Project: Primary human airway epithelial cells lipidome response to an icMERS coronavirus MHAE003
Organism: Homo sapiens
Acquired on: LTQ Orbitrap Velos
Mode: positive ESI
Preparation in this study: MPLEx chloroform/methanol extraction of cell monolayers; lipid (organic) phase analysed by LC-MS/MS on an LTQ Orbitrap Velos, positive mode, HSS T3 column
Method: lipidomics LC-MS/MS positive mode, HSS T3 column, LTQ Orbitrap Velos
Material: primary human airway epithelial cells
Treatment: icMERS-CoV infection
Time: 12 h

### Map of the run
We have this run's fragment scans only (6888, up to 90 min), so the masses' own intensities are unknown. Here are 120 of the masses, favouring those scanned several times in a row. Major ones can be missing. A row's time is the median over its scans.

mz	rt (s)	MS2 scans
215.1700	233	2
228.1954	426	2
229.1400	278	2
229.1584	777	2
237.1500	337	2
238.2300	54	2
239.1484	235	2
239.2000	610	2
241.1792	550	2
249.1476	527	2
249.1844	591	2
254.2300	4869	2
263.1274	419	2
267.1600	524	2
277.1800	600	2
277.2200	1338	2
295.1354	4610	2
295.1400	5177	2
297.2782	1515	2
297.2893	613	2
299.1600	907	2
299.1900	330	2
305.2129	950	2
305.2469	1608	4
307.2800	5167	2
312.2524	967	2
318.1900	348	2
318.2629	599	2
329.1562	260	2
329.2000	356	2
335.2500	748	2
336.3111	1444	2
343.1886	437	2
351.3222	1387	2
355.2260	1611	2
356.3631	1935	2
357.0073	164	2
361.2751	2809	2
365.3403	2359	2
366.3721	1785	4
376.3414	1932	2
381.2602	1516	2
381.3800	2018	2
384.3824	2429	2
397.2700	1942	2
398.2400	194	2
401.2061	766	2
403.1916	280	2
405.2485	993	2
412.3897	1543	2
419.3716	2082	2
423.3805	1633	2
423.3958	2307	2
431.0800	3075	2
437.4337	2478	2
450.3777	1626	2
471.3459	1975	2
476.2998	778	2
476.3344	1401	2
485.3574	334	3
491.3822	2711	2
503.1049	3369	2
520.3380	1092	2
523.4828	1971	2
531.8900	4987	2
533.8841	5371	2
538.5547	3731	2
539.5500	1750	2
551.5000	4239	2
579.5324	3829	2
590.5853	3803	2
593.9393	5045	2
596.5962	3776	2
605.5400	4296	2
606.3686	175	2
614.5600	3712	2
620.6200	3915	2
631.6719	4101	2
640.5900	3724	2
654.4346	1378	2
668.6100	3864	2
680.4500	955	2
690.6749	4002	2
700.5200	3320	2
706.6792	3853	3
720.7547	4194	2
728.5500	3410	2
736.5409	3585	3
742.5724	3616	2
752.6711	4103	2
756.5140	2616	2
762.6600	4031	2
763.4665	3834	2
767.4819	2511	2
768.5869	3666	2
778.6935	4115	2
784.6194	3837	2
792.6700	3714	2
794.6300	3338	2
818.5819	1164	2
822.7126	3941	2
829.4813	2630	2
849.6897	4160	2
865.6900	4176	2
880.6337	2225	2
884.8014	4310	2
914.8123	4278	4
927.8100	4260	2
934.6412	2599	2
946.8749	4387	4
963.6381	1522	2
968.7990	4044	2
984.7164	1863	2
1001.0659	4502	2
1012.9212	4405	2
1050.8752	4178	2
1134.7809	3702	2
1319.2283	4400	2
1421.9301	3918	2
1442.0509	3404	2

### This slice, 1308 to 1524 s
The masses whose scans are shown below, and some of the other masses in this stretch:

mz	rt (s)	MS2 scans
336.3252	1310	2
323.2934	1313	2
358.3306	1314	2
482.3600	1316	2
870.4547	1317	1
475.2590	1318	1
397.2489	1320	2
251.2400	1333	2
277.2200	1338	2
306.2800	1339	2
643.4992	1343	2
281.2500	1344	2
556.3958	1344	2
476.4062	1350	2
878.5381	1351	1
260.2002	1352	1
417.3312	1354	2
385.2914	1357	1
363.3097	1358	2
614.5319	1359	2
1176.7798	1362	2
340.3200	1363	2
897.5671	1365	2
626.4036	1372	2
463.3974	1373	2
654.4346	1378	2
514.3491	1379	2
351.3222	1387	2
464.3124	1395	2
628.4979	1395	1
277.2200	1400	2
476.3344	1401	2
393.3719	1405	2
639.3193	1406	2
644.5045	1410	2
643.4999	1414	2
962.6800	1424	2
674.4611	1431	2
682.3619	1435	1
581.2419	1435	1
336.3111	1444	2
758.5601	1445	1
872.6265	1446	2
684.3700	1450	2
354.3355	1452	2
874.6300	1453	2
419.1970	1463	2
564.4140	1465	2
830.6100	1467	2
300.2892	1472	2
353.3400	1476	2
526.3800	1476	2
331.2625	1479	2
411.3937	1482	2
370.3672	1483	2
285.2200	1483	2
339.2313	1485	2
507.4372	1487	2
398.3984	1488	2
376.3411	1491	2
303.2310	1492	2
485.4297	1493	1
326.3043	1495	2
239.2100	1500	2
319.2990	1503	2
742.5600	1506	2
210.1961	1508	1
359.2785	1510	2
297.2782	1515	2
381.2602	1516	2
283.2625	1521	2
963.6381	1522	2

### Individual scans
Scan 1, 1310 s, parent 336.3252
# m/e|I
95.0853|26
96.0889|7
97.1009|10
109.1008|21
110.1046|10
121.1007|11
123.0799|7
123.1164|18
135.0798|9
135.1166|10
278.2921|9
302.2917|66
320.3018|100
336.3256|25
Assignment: Tentative composition C22H42NO+. A better scan would help confirm this. Some main peaks are unassigned, so the spectrum may be mixed.

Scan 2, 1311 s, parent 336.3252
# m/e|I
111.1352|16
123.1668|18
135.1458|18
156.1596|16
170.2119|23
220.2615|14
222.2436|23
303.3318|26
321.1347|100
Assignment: Tentative composition C22H42NO+. A better scan would help confirm this. Some main peaks are unassigned, so the spectrum may be mixed.

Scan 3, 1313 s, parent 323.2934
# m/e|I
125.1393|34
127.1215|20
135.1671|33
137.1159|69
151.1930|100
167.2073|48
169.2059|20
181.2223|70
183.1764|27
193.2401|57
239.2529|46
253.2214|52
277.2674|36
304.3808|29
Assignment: Composition C21H39O2+; not identified further. A better scan would help confirm this. Some main peaks are unassigned, so the spectrum may be mixed.

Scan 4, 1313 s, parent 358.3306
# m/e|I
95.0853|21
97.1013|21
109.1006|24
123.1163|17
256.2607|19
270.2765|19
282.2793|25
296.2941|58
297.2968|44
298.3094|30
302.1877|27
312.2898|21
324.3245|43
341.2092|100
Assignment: Tentative composition C21H44NO3+.

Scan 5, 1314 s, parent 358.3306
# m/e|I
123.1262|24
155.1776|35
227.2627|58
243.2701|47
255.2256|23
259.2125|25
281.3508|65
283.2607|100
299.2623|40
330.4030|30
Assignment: Tentative composition C21H44NO3+. A better scan would help confirm this.

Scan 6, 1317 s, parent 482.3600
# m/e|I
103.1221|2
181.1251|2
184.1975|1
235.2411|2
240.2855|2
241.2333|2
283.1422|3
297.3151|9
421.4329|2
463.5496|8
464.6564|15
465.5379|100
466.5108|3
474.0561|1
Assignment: Composition C24H53NO6P+; not identified further. A better scan would help confirm this. Some main peaks are unassigned, so the spectrum may be mixed.

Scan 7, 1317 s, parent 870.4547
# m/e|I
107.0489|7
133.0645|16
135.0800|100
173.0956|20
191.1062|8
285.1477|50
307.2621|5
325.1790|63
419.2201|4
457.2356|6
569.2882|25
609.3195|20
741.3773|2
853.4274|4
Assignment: Ion C54H64NO9+, likely [M+NH4]+ of C54H60O9; structure open. (p = 0.82). Likely class: Benzene and substituted derivatives.
Structure candidates for C54H60O9 [M+NH4]+, most likely first:
  CC1(C)c2ccc(cc2)OCC(O)COc2ccc(cc2)C(C)(C)c2ccc(cc2)OCC(O)COc2ccc(cc2)C(C)(C)c2ccc(cc2)OCC(O)COc2ccc1cc2 (0.16)
  CC(C)(c1ccc(O)cc1)c1ccc(OCC(O)COc2ccc(C(C)(C)c3ccc(OCC(O)COc4ccc(C(C)(C)c5ccc(OCC6CO6)cc5)cc4)cc3)cc2)cc1 (in silico) (0.06)
  C=C(C)c1ccccc1OCC(O)COc1ccc(C(C)(C)c2ccc(OCC(O)COc3ccc(C(C)(C)c4ccc(OCC(O)COc5ccccc5)cc4)cc3)cc2)cc1 (in silico) (0.03)
  none of these (0.75)
Assigned peaks:
  853.4274 C54H61O9+ (loss of NH3)
  609.3195 C39H45O6+
  569.2882 C36H41O6+
  457.2356 C30H33O4+
  419.2201 C27H31O4+
  325.1790 C21H25O3+
  307.2621 C20H35O2+
  285.1477 C18H21O3+
  191.1062 C12H15O2+
  173.0956 C12H13O+
  135.0800 C9H11O+
  133.0645 C9H9O+
  107.0489 C7H7O+

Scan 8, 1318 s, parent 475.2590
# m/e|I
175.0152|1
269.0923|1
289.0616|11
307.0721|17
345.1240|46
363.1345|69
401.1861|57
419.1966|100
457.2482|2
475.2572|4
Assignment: Formula candidates: C27H40O5P+, score 0.52; C29H35N2O4+, score 0.23. The first would be C27H39O5P as [M+H]+. Assuming C27H40O5P+: fragments: 419.1966 C23H32O5P+, 401.1861 C23H30O4P+, 363.1345 C19H24O5P+, 345.1240 C19H22O4P+, 307.0721 C15H16O5P+, 289.0616 C15H14O4P+. Losses from the precursor: C4H8 to 419.1966.

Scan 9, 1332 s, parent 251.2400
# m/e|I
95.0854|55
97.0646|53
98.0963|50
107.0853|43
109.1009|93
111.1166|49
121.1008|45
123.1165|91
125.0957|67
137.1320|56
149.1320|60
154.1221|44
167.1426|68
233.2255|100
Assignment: No confident match or formula.

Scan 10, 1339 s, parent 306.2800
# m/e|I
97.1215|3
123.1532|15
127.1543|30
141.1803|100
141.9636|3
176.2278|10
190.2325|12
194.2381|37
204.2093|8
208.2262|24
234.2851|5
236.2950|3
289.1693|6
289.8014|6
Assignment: Composition C20H36NO+; not identified further. A better scan would help confirm this. Some main peaks are unassigned, so the spectrum may be mixed.

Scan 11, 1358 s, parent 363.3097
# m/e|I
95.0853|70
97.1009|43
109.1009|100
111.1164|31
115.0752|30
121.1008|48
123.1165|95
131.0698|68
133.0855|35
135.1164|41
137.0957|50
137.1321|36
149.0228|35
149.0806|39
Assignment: Formula candidates: C20H43O5+, score 0.60. The first would be C20H42O5 as [M+H]+. Assuming C20H43O5+: assigned ions: 149.0806 C6H13O4+, 137.1321 C10H17+, 137.0957 C9H13O+, 135.1164 C10H15+, 131.0698 C6H11O3+, 123.1165 C9H15+, 121.1008 C9H13+, 115.0752 C6H11O2+, 111.1164 C8H15+, 109.1009 C8H13+, 97.1009 C7H13+, 95.0853 C7H11+.

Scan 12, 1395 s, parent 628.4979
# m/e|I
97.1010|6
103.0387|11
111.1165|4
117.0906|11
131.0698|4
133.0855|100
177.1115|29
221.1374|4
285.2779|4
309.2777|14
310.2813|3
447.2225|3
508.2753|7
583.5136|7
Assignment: [M+NH4]+ of C32H66O10; a weak lead is CCCCCCCCCCCCCCOCCOCCOCCOCCOCCOCCOCCOCCOCCO or something close to it. (p = 0.50). Likely class: Organooxygen compounds.
Assigned peaks:
  309.2777 C20H37O2+
  177.1115 C8H17O4+
  133.0855 C6H13O3+
  117.0906 C6H13O2+
  111.1165 C8H15+
  103.0387 C4H7O3+
  97.1010 C7H13+

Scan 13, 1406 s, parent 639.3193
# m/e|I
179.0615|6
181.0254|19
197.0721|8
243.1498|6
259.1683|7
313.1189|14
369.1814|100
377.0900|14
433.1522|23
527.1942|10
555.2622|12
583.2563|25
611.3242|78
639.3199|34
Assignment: Losses from the precursor: CO to 611.3242, C4H8 to 583.2563.

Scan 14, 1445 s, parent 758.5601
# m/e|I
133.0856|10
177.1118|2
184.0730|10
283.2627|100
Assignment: Likely CCCCCCCCCCCCCCCC(=O)OCCOCCOCCOCCOCCOCCOCCOCCOCCOCCOCCO or a close isomer (C38H76O13, [M+NH4]+). (p = 0.74).
Assigned peaks:
  283.2627 C18H35O2+
  133.0856 C6H13O3+

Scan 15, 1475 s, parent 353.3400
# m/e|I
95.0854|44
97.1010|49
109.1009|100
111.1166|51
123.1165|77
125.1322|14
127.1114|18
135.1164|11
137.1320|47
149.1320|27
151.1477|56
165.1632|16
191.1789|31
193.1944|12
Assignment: Ion C23H45O2+, likely [M+H]+ of C23H44O2; structure open. (p = 0.93).
Assigned peaks:
  193.1944 C14H25+
  191.1789 C14H23+
  165.1632 C12H21+
  151.1477 C11H19+
  149.1320 C11H17+
  137.1320 C10H17+
  135.1164 C10H15+
  127.1114 C8H15O+
  125.1322 C9H17+
  123.1165 C9H15+
  111.1166 C8H15+
  109.1009 C8H13+
  97.1010 C7H13+
  95.0854 C7H11+

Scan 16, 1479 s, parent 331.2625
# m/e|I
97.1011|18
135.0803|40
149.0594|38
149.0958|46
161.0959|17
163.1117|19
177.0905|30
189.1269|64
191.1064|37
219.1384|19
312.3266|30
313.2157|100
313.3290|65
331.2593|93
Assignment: Tentative composition C22H35O2+. A better scan would help confirm this. (p = 0.70).
Structure candidates for C22H36O3 [M+H-H2O]+, most likely first:
  12-O-Acetylphysacoztomatin, CC(=O)OC(CC1C(C)=CCC2C(C)(C)CCCC12C)C(C)=CCO (0.07)
  C=C1CCC2C(C)(C)CCCC2(C)C1CC(O)C(C)=CCOC(C)=O (0.03)
  none of these (0.90)
Assigned peaks:
  331.2593 C22H35O2+ (precursor)
  219.1384 C14H19O2+
  191.1064 C12H15O2+
  189.1269 C13H17O+
  177.0905 C11H13O2+
  163.1117 C11H15O+
  161.0959 C11H13O+
  149.0958 C10H13O+
  149.0594 C9H9O2+
  135.0803 C9H11O+
  97.1011 C7H13+

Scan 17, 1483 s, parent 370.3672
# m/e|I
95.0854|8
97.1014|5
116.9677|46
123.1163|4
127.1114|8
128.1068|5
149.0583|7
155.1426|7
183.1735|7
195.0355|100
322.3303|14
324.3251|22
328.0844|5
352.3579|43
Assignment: Tentative composition C23H48NO2+. A better scan would help confirm this.

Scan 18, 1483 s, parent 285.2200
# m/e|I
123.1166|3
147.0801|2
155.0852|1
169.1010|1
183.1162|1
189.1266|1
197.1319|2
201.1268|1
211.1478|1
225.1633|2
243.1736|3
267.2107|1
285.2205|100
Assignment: Ion C20H29O+, likely [M+H]+ of C20H28O; structure open. (p = 0.78).
Structure candidates for C20H28O [M+H]+, most likely first:
  7-Dehydroabietanone, CC(C)c1ccc2c(c1)C(=O)CC1C(C)(C)CCCC21C (0.49)
  none of these (0.51)
Assigned peaks:
  285.2205 C20H29O+ (precursor)
  267.2107 C20H27+ (loss of H2O)
  243.1736 C17H23O+ (loss of C3H6)
  225.1633 C17H21+ (loss of C3H8O)
  211.1478 C16H19+ (loss of C4H10O)
  201.1268 C14H17O+ (loss of C6H12)
  197.1319 C15H17+ (loss of C5H12O)
  189.1266 C13H17O+ (loss of C7H12)
  183.1162 C14H15+
  169.1010 C13H13+
  155.0852 C12H11+
  147.0801 C10H11O+
  123.1166 C9H15+

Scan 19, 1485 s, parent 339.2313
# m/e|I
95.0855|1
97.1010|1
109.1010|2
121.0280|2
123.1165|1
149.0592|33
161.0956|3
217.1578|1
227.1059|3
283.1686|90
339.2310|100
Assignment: Composition C23H31O2+; not identified further. (p = 0.96).
Assigned peaks:
  339.2310 C23H31O2+ (precursor)
  283.1686 C19H23O2+ (loss of C4H8)
  149.0592 C9H9O2+

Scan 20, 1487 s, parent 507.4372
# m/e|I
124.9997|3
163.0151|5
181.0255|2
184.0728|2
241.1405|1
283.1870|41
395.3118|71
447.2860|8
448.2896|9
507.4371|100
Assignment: Formula candidates: C30H60NaO4+, score 0.13.

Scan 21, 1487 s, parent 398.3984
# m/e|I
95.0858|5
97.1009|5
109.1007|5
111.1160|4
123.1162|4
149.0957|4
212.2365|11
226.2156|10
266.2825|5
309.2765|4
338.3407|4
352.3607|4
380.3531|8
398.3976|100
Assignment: Tentative composition C25H52NO2+. (p = 0.81).
Assigned peaks:
  398.3976 C25H52NO2+ (precursor)
  338.3407 C22H44NO+ (loss of C3H8O)
  266.2825 C18H36N+
  226.2156 C14H28NO+
  212.2365 C14H30N+
  123.1162 C9H15+
  111.1160 C8H15+
  109.1007 C8H13+
  97.1009 C7H13+
  95.0858 C7H11+

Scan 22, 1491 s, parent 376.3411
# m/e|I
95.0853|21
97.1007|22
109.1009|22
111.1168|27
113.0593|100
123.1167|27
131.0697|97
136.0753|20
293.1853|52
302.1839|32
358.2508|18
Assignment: Tentative composition C21H46NO4+. (p = 0.66).
Structure candidates for C21H42O4 [M+NH4]+, most likely first:
  2-methyl-6-[(2R)-pentadecan-2-yl]oxyoxane-3,5-diol, CCCCCCCCCCCCCC(C)OC1OC(C)C(O)CC1O (0.49)
  none of these (0.51)
Assigned peaks:
  131.0697 C6H11O3+
  123.1167 C9H15+
  113.0593 C6H9O2+
  111.1168 C8H15+
  109.1009 C8H13+
  97.1007 C7H13+
  95.0853 C7H11+

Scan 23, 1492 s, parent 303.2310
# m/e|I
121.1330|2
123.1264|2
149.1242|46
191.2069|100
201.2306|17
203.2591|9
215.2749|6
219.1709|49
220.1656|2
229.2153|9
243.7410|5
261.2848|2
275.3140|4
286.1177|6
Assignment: Tentative composition C20H31O2+. A better scan would help confirm this. Some main peaks are unassigned, so the spectrum may be mixed.

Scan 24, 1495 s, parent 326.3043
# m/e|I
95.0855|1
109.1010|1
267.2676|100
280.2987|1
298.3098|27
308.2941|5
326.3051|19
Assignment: Ion C20H40NO2+, likely [M+H]+ of C20H39NO2; structure open. (p = 0.74).
Structure candidates for C20H39NO2 [M+H]+, most likely first:
  N-(2-oxoethyl)octadecanamide, CCCCCCCCCCCCCCCCCC(=O)NCC=O (0.20)
  none of these (0.80)
Assigned peaks:
  326.3051 C20H40NO2+ (precursor)
  308.2941 C20H38NO+ (loss of H2O)
  298.3098 C19H40NO+ (loss of CO)
  267.2676 C18H35O+ (loss of C2H5NO)

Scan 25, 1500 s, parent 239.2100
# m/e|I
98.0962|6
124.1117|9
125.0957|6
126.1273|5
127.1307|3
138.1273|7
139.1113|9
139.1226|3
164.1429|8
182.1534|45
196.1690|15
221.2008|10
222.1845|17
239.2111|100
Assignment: Composition C14H27N2O+; not identified further. (p = 0.95).
Assigned peaks:
  239.2111 C14H27N2O+ (precursor)
  222.1845 C14H24NO+ (loss of NH3)
  221.2008 C14H25N2+ (loss of H2O)
  196.1690 C12H22NO+ (loss of C2H5N)
  182.1534 C11H20NO+ (loss of C3H7N)
  164.1429 C11H18N+ (loss of C3H9NO)
  139.1226 C8H15N2+
  139.1113 C9H15O+
  138.1273 C9H16N+
  126.1273 C8H16N+
  125.0957 C8H13O+
  124.1117 C8H14N+
  98.0962 C6H12N+

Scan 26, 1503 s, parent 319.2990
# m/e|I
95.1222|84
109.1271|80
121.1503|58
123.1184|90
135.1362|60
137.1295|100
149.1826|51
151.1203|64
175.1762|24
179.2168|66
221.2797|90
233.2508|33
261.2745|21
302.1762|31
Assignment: Composition C22H39O+; not identified further. A better scan would help confirm this. Some main peaks are unassigned, so the spectrum may be mixed.

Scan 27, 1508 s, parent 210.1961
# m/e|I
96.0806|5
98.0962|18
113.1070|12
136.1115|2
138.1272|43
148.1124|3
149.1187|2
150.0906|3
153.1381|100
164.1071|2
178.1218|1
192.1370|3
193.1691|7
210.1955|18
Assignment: Ion C12H24N3+, likely [M+H]+ of C12H23N3; structure open. (p = 0.85).
Assigned peaks:
  210.1955 C12H24N3+ (precursor)
  193.1691 C12H21N2+ (loss of NH3)
  153.1381 C9H17N2+ (loss of C3H7N)
  138.1272 C9H16N+ (loss of C3H8N2)
  113.1070 C6H13N2+ (loss of C6H11N)
  98.0962 C6H12N+
  96.0806 C6H10N+

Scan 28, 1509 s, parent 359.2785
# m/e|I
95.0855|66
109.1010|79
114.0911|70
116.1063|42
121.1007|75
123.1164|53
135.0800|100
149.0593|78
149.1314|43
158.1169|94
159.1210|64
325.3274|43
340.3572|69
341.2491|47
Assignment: Small ions: 149.1314 C11H17+, 123.1164 C9H15+, 121.1007 C9H13+, 109.1010 C8H13+, 95.0855 C7H11+.

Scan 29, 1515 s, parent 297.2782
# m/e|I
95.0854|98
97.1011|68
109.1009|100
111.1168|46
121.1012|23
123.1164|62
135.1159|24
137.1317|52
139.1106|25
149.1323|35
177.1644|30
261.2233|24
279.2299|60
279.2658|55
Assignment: Ion C19H37O2+, likely [M+H]+ of C19H36O2; structure open. (p = 0.83).
Assigned peaks:
  279.2658 C19H35O+ (loss of H2O)
  149.1323 C11H17+
  139.1106 C9H15O+
  137.1317 C10H17+
  135.1159 C10H15+
  123.1164 C9H15+
  121.1012 C9H13+
  111.1168 C8H15+
  109.1009 C8H13+
  97.1011 C7H13+
  95.0854 C7H11+

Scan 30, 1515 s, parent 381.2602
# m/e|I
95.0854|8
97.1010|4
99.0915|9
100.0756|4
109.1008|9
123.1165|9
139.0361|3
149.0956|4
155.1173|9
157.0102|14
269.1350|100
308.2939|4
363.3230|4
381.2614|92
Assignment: Ion C20H38NaO5+, likely [M+Na]+ of C20H38O5; structure open. (p = 0.93).
Structure candidates for C20H38O5 [M+Na]+, most likely first:
  dioctyl 2-hydroxybutanedioate, CCCCCCCCOC(=O)CC(O)C(=O)OCCCCCCCC (0.07)
  2-ethylhexyl 2-[2-(2-ethylhexoxy)-2-oxoethoxy]acetate, CCCCC(CC)COC(=O)COCC(=O)OCC(CC)CCCC (0.04)
  none of these (0.89)
Assigned peaks:
  381.2614 C20H38NaO5+ (precursor)
  269.1350 C12H22NaO5+
  157.0102 C4H6NaO5+
  123.1165 C9H15+
  109.1008 C8H13+
  95.0854 C7H11+

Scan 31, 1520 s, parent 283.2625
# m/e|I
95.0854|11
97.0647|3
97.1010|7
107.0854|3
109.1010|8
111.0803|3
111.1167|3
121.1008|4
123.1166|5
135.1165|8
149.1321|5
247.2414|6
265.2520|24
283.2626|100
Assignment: Ion C18H35O2+, likely [M+H]+ of C18H34O2; structure open. (p = 0.85).
Assigned peaks:
  283.2626 C18H35O2+ (precursor)
  265.2520 C18H33O+ (loss of H2O)
  247.2414 C18H31+ (loss of 2 H2O)
  149.1321 C11H17+
  135.1165 C10H15+
  123.1166 C9H15+
  121.1008 C9H13+
  111.1167 C8H15+
  111.0803 C7H11O+
  109.1010 C8H13+
  107.0854 C8H11+
  97.1010 C7H13+
  97.0647 C6H9O+
  95.0854 C7H11+

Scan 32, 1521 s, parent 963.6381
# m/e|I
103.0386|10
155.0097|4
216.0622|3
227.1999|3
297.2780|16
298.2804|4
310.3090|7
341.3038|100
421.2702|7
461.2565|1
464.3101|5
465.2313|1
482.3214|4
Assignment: Tentatively the lipid LPE 18:0 (C23H48NO7P, [2M+H]+). Another ion of the same compound would help confirm this. (p = 0.65).
Assigned peaks:
  482.3214 C23H49NO7P+
  464.3101 C23H47NO6P+
  341.3038 C21H41O3+
  310.3090 C20H40NO+
  297.2780 C19H37O2+
  103.0386 C4H7O3+

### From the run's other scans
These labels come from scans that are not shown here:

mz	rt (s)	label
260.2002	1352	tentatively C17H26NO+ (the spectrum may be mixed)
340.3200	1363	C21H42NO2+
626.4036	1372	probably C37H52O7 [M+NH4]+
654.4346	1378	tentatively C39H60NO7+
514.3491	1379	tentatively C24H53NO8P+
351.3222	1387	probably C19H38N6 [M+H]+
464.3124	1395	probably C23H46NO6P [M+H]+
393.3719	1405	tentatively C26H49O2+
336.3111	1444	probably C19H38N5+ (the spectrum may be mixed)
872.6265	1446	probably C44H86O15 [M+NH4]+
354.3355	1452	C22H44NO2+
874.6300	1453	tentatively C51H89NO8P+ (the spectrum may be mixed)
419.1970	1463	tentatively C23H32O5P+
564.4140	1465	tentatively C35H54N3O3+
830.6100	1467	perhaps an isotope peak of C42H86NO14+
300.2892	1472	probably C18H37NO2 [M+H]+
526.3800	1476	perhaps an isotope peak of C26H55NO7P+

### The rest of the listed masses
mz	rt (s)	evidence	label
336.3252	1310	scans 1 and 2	tentatively C22H42NO+ (the spectrum may be mixed)
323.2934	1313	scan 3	probably C21H39O2+ (the spectrum may be mixed)
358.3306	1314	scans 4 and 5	tentatively C21H44NO3+
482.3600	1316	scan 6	probably C24H53NO6P+ (the spectrum may be mixed)
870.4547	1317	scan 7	probably C54H60O9 [M+NH4]+
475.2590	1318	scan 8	not assigned
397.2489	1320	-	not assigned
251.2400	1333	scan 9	not assigned
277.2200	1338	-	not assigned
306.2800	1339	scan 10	probably C20H36NO+ (the spectrum may be mixed)
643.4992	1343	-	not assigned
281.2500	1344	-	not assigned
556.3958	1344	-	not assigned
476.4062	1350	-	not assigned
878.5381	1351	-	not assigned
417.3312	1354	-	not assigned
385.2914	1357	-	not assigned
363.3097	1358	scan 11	not assigned
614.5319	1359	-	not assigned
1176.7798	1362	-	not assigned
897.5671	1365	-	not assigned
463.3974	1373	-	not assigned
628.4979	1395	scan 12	tentatively CCCCCCCCCCCCCCOCCOCCOCCOCCOCCOCCOCCOCCOCCO or an isomer, C32H66O10 [M+NH4]+, usually a lab contaminant
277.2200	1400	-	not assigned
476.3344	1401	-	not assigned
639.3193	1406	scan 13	not assigned
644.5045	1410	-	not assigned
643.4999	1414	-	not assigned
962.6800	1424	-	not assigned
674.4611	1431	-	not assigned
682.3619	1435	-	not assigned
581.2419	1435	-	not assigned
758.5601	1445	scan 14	likely CCCCCCCCCCCCCCCC(=O)OCCOCCOCCOCCOCCOCCOCCOCCOCCOCCOCCO or an isomer, C38H76O13 [M+NH4]+, usually a lab contaminant
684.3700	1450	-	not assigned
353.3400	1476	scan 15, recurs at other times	probably C23H44O2 [M+H]+ (perhaps background, or a peak's tail)
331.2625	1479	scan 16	tentatively C22H35O2+
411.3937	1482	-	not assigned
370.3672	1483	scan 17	tentatively C23H48NO2+
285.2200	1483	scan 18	probably C20H28O [M+H]+
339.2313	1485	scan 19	C23H31O2+
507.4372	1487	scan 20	not assigned
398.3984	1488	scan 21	tentatively C25H52NO2+
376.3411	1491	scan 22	tentatively C21H46NO4+
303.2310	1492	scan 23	tentatively C20H31O2+ (the spectrum may be mixed)
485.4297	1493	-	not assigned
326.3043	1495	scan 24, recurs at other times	probably C20H39NO2 [M+H]+ (perhaps background, or a peak's tail)
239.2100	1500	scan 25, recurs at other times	C14H27N2O+ (perhaps background, or a peak's tail)
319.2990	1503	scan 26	probably C22H39O+ (the spectrum may be mixed)
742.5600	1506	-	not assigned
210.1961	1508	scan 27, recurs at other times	probably C12H23N3 [M+H]+ (perhaps background, or a peak's tail)
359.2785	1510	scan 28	not assigned
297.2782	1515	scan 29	probably C19H36O2 [M+H]+
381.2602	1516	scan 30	probably C20H38O5 [M+Na]+
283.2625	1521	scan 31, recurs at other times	probably C18H34O2 [M+H]+ (perhaps background, or a peak's tail)
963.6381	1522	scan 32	tentatively LPE 18:0, C23H48NO7P [2M+H]+